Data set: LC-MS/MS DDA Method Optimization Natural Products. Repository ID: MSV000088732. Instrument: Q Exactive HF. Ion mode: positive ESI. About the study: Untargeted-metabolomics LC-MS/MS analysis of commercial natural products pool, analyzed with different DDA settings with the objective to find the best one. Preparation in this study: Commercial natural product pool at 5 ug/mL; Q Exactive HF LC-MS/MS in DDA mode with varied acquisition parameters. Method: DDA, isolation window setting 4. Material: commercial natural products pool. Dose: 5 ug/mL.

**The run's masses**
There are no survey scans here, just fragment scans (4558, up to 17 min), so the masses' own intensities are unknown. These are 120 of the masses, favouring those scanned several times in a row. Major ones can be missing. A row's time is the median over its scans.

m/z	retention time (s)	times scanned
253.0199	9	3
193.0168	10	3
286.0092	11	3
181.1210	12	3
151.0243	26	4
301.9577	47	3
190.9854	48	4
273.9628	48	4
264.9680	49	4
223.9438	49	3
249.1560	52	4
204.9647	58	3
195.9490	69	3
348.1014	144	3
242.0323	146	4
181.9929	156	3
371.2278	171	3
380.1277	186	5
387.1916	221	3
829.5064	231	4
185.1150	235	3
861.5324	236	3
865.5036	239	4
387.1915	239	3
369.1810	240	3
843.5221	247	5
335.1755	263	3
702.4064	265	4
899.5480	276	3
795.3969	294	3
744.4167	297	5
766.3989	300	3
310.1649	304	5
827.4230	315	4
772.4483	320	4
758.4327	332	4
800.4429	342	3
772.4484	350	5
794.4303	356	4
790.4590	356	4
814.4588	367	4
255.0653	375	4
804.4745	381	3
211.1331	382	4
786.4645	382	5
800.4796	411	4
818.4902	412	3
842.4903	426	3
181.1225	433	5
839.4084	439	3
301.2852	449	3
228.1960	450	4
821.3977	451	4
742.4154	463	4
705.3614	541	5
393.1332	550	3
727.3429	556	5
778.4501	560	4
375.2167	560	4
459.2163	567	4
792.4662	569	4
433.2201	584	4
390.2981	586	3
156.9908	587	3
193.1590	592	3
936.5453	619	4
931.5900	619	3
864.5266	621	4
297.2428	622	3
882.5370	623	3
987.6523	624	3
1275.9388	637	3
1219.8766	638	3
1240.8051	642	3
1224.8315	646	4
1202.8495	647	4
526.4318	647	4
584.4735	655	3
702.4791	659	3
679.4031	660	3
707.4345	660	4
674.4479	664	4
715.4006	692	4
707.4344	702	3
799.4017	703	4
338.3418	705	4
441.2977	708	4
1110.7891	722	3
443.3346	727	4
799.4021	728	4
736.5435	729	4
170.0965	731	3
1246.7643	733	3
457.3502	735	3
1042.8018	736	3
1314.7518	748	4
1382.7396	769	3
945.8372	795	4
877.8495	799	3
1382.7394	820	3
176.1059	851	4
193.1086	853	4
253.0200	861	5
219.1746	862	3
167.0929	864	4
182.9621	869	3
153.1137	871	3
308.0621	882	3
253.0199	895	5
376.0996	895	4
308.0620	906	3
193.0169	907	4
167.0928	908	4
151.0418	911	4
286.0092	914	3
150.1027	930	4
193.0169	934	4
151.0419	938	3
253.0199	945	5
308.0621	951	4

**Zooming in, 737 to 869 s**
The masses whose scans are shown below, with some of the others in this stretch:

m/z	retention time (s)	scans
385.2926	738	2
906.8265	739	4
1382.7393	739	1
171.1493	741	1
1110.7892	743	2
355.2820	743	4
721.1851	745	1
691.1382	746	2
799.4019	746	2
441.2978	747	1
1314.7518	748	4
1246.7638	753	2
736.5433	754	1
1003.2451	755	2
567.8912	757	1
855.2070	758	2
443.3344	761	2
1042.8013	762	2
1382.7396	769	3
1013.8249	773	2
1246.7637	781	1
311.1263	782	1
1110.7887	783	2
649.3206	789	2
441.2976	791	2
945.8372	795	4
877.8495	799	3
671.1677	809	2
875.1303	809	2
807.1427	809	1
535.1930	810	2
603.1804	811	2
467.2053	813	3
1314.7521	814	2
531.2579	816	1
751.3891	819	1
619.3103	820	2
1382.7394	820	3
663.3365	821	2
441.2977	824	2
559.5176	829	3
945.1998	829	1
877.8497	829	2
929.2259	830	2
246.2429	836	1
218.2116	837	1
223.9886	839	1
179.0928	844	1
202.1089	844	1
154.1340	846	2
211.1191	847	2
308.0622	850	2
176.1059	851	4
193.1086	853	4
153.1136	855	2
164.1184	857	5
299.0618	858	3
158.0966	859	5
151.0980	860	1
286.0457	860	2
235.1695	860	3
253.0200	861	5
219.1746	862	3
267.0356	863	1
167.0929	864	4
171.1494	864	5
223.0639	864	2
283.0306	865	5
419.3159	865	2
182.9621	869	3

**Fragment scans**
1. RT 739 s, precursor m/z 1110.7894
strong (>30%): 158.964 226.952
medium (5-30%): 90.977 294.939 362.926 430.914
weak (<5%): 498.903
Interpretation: Likely salt cluster ion.

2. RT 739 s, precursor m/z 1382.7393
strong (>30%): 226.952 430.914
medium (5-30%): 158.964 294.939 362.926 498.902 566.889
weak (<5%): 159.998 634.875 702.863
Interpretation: Likely salt cluster ion.

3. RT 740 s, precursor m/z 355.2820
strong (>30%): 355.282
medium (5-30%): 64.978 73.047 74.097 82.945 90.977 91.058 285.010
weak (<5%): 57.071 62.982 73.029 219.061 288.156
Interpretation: Likely siloxane background ion. This scan alone may not settle the call.

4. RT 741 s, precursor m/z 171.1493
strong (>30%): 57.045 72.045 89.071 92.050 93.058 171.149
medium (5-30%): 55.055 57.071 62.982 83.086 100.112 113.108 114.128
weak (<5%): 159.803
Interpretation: C9H19N2O+; most likely C9H18N2O as [M+H]+. No structure assigned.
Chance of each structure for C9H18N2O [M+H]+: 34% 3-Cyclohexyl-1,1-dimethylurea, CN(C)C(=O)NC1CCCCC1; 66% other
Peaks: 55.055: C4H7+; 57.045: C2H5N2+; 57.071: C4H9+; 72.045: C3H6NO+ (C6H13N lost); 83.086: C6H11+ (C3H8N2O lost); 89.071: C3H9N2O+ (C6H10 lost); 92.050: C6H6N+; 93.058: C6H7N+•; 100.112: C6H14N+ (C3H5NO lost); 113.108: C6H13N2+ (C3H6O lost); 114.128: C7H16N+ (C2H3NO lost); 171.149: precursor

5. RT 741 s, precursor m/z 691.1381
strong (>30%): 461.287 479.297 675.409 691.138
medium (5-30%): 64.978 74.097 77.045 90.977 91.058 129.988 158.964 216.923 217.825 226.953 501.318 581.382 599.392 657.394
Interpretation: Likely inorganic or metal-containing ion. This scan alone may not settle the call.

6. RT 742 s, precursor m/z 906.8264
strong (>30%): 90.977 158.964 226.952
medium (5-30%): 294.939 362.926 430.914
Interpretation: Likely salt cluster ion. This scan alone may not settle the call.

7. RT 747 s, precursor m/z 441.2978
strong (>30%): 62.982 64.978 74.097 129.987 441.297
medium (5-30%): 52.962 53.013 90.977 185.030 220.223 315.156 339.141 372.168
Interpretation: The ion is C26H42NaO4+. Much of the strong signal is not assigned to this ion.

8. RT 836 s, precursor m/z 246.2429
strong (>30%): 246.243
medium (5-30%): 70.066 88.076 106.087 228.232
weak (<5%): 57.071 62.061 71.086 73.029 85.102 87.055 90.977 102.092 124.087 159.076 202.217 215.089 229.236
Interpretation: The ion is C14H32NO2+.
Peaks: 57.071: C4H9+; 71.086: C5H11+; 73.029: C3H5O2+; 85.102: C6H13+; 202.217: C12H28NO+ (C2H4O lost); 228.232: C14H30NO+ (H2O lost); 246.243: precursor

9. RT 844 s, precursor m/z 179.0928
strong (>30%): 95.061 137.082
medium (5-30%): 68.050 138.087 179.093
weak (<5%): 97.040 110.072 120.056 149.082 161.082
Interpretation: The ion is C8H11N4O+.
Peaks: 68.050: C4H6N+; 95.061: C5H7N2+ (C3H4N2O lost); 120.056: C6H6N3+ (C2H5NO lost); 137.082: C6H9N4+ (C2H2O lost); 179.093: precursor

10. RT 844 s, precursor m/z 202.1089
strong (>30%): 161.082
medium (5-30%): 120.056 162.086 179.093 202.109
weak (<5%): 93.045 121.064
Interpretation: The ion is C10H12N5+.
Peaks: 93.045: C5H5N2+; 120.056: C6H6N3+ (C4H6N2 lost); 161.082: C8H9N4+ (C2H3N lost); 202.109: precursor

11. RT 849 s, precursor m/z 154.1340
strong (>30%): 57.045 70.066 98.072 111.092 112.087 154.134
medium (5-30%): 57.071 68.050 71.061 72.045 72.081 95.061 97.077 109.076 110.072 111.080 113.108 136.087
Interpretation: The ion is C8H16N3+.
Peaks: 57.045: C2H5N2+ (C6H11N lost); 57.071: C4H9+ (C4H7N3 lost); 68.050: C4H6N+ (C4H10N2 lost); 70.066: C4H8N+ (C4H8N2 lost); 71.061: C3H7N2+ (C5H9N lost); 72.081: C4H10N+ (C4H6N2 lost); 95.061: C5H7N2+ (C3H9N lost); 97.077: C5H9N2+ (C3H7N lost); 98.072: C4H8N3+ (C4H8 lost); 109.076: C6H9N2+ (C2H7N lost); 110.072: C5H8N3+ (C3H8 lost); 111.092: C6H11N2+ (C2H5N lost); 112.087: C5H10N3+ (C3H6 lost); 113.108: C6H13N2+ (C2H3N lost); 154.134: precursor

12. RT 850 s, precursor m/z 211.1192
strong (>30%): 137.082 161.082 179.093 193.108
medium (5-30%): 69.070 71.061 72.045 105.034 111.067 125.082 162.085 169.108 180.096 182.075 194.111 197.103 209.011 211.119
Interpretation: C9H15N4O2+; most likely C9H14N4O2 as [M+H]+. No structure assigned.
Peaks: 69.070: C5H9+; 71.061: C3H7N2+; 72.045: C3H6NO+; 105.034: C7H5O+; 111.067: C4H7N4+; 125.082: C5H9N4+ (C4H6O2 lost); 137.082: C6H9N4+ (C3H6O2 lost); 161.082: C8H9N4+; 169.108: C7H13N4O+ (C2H2O lost); 179.093: C8H11N4O+ (CH4O lost); 193.108: C9H13N4O+ (H2O lost); 197.103: C8H13N4O2+ (CH2 lost); 211.119: precursor

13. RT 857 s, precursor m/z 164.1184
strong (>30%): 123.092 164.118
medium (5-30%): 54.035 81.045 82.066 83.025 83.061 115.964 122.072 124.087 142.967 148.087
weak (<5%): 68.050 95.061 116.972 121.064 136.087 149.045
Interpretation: The ion is C9H14N3+.
Peaks: 54.035: C3H4N+; 68.050: C4H6N+ (C5H8N2 lost); 81.045: C4H5N2+ (C5H9N lost); 82.066: C5H8N+ (C4H6N2 lost); 83.061: C4H7N2+ (C5H7N lost); 95.061: C5H7N2+ (C4H7N lost); 122.072: C6H8N3+ (C3H6 lost); 123.092: C7H11N2+ (C2H3N lost); 124.087: C6H10N3+ (C3H4 lost); 136.087: C7H10N3+ (C2H4 lost); 148.087: C8H10N3+ (CH4 lost); 164.118: precursor

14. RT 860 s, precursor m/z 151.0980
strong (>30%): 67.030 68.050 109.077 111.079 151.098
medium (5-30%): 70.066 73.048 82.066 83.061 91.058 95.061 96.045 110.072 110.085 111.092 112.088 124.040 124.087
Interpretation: The ion is C7H11N4+.
Peaks: 67.030: C3H3N2+ (C4H8N2 lost); 68.050: C4H6N+ (C3H5N3 lost); 70.066: C4H8N+ (C3H3N3 lost); 82.066: C5H8N+ (C2H3N3 lost); 83.061: C4H7N2+ (C3H4N2 lost); 95.061: C5H7N2+ (C2H4N2 lost); 109.077: C6H9N2+ (CH2N2 lost); 110.072: C5H8N3+ (C2H3N lost); 111.092: C6H11N2+ (CN2 lost); 112.088: C5H10N3+ (C2HN lost); 124.087: C6H10N3+ (HCN lost); 151.098: precursor

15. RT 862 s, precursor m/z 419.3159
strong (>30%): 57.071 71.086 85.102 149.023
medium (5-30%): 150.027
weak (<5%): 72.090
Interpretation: C26H43O4+; most likely C26H42O4 as [M+H]+. No structure assigned. Likely class: Benzene and substituted derivatives.
Peaks: 57.071: C4H9+; 71.086: C5H11+; 85.102: C6H13+; 149.023: C8H5O3+

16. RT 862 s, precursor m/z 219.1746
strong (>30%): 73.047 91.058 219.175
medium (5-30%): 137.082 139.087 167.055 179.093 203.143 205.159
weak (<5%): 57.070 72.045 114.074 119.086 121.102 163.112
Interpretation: Tentative composition C15H23O+. This scan alone may not settle the call. Much of the strong signal is not assigned to this ion.

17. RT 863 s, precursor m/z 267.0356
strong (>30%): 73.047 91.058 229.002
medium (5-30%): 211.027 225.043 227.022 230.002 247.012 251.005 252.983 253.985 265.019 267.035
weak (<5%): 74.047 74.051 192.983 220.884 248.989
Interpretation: Likely metal adduct ion. This scan alone may not settle the call.

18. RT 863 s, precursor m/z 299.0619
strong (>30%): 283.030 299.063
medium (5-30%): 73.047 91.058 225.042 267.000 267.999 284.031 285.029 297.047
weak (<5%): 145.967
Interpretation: Likely metal adduct ion. This scan alone may not settle the call.

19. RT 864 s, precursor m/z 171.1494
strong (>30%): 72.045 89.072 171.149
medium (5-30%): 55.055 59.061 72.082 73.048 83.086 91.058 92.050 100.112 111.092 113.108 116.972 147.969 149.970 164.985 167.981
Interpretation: C9H19N2O+; most likely C9H18N2O as [M+H]+. No structure assigned.
Chance of each structure for C9H18N2O [M+H]+: 14% 3-Cyclohexyl-1,1-dimethylurea, CN(C)C(=O)NC1CCCCC1; 86% other
Peaks: 55.055: C4H7+; 59.061: C2H7N2+; 72.045: C3H6NO+ (C6H13N lost); 72.082: C4H10N+ (C5H9NO lost); 83.086: C6H11+ (C3H8N2O lost); 89.072: C3H9N2O+ (C6H10 lost); 92.050: C6H6N+; 100.112: C6H14N+ (C3H5NO lost); 111.092: C6H11N2+ (C3H8O lost); 113.108: C6H13N2+ (C3H6O lost); 171.149: precursor

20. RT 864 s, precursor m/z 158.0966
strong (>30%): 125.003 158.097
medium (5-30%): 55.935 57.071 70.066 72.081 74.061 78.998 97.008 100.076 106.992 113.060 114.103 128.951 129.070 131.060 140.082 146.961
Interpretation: Small ions: 129.070 C10H9+.

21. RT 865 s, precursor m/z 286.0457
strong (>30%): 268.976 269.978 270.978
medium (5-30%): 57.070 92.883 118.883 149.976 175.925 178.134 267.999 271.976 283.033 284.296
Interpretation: Likely inorganic or metal-containing ion.

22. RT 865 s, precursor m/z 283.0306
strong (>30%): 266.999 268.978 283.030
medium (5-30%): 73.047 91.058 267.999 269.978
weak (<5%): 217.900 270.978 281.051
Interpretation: Likely inorganic or metal-containing ion.

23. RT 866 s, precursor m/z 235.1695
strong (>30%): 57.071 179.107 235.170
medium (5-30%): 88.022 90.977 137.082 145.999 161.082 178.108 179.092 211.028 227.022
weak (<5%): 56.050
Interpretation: [M+H]+ of C15H22O2; a weak lead is 3,5-Ditert-butyl-4-hydroxybenzaldehyde, CC(C)(C)c1cc(C=O)cc(C(C)(C)C)c1O or something close to it.

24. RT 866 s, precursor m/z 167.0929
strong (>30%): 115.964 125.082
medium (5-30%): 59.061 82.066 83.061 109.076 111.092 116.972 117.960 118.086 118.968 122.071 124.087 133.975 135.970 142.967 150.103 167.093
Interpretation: C7H11N4O+; most likely C7H10N4O as [M+H]+. No structure assigned.
Peaks: 59.061: C2H7N2+; 82.066: C5H8N+ (C2H3N3O lost); 83.061: C4H7N2+ (C3H4N2O lost); 109.076: C6H9N2+ (CH2N2O lost); 111.092: C6H11N2+ (CN2O lost); 122.071: C6H8N3+ (CH3NO lost); 124.087: C6H10N3+ (HNCO lost); 125.082: C5H9N4+ (C2H2O lost); 167.093: precursor

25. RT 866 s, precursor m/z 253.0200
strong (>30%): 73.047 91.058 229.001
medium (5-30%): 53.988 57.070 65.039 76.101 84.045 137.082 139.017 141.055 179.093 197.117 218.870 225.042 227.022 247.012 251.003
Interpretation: Likely iron adduct ion: FeC7H17O4S+.

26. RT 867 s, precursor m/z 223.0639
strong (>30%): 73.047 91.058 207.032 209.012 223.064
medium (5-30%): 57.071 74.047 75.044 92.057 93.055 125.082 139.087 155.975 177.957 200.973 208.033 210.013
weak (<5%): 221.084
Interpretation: Likely inorganic or metal-containing ion. This scan alone may not settle the call.

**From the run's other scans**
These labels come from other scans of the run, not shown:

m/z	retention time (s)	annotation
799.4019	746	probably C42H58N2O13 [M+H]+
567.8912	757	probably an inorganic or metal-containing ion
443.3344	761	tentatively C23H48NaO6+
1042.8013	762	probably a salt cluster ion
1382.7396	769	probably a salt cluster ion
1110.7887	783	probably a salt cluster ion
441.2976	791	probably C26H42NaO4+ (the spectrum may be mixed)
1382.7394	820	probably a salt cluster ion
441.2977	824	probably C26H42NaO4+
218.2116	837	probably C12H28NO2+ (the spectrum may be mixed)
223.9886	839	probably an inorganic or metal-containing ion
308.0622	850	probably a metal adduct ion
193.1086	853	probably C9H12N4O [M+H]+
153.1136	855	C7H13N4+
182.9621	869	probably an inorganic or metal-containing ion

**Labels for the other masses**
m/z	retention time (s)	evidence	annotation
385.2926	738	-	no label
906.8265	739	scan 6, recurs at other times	probably a salt cluster ion (perhaps background, or a peak's tail)
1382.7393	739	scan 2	probably a salt cluster ion
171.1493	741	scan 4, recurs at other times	probably C9H18N2O [M+H]+ (perhaps background, or a peak's tail)
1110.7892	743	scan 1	probably a salt cluster ion
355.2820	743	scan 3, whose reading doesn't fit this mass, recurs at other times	no label (perhaps background, or a peak's tail)
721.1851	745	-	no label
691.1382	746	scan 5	probably an inorganic or metal-containing ion
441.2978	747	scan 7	probably C26H42NaO4+ (the spectrum may be mixed)
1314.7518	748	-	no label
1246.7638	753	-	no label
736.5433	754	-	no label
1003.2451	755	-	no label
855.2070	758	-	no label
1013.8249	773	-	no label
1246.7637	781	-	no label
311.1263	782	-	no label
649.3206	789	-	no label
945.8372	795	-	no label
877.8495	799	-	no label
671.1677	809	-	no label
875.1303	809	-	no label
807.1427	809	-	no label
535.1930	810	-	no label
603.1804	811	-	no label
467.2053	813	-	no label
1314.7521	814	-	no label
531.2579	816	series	probably a PEG-type polymer or detergent, in a series with steps of C2H4O
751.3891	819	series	probably a PEG-type polymer or detergent, in a series with steps of C2H4O
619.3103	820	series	probably a PEG-type polymer or detergent, in a series with steps of C2H4O
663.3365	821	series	probably a PEG-type polymer or detergent, in a series with steps of C2H4O
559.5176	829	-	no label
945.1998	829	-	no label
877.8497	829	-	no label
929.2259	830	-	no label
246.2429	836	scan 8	C14H32NO2+
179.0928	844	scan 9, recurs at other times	C8H11N4O+ (perhaps background, or a peak's tail)
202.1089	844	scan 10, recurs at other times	C10H12N5+ (perhaps background, or a peak's tail)
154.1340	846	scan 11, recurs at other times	C8H16N3+ (perhaps background, or a peak's tail)
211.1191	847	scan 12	probably C9H14N4O2 [M+H]+
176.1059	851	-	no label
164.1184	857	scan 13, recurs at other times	C9H14N3+ (perhaps background, or a peak's tail)
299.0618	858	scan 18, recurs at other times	probably a metal adduct ion (perhaps background, or a peak's tail)
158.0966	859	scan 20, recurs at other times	no label (perhaps background, or a peak's tail)
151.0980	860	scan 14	C7H11N4+
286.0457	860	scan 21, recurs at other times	probably an inorganic or metal-containing ion (perhaps background, or a peak's tail)
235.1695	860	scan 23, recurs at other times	tentatively 3,5-Ditert-butyl-4-hydroxybenzaldehyde or an isomer, C15H22O2 [M+H]+, usually a lab contaminant (perhaps background, or a peak's tail)
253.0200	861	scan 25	probably an iron adduct ion
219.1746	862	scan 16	tentatively C15H23O+ (the spectrum may be mixed)
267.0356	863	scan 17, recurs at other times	probably a metal adduct ion (perhaps background, or a peak's tail)
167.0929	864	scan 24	probably C7H10N4O [M+H]+
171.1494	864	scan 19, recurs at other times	probably C9H18N2O [M+H]+ (perhaps background, or a peak's tail)
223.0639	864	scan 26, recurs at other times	probably an inorganic or metal-containing ion (perhaps background, or a peak's tail)
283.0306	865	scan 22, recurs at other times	probably an inorganic or metal-containing ion (perhaps background, or a peak's tail)
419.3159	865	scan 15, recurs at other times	probably C26H42O4 [M+H]+ (perhaps background, or a peak's tail)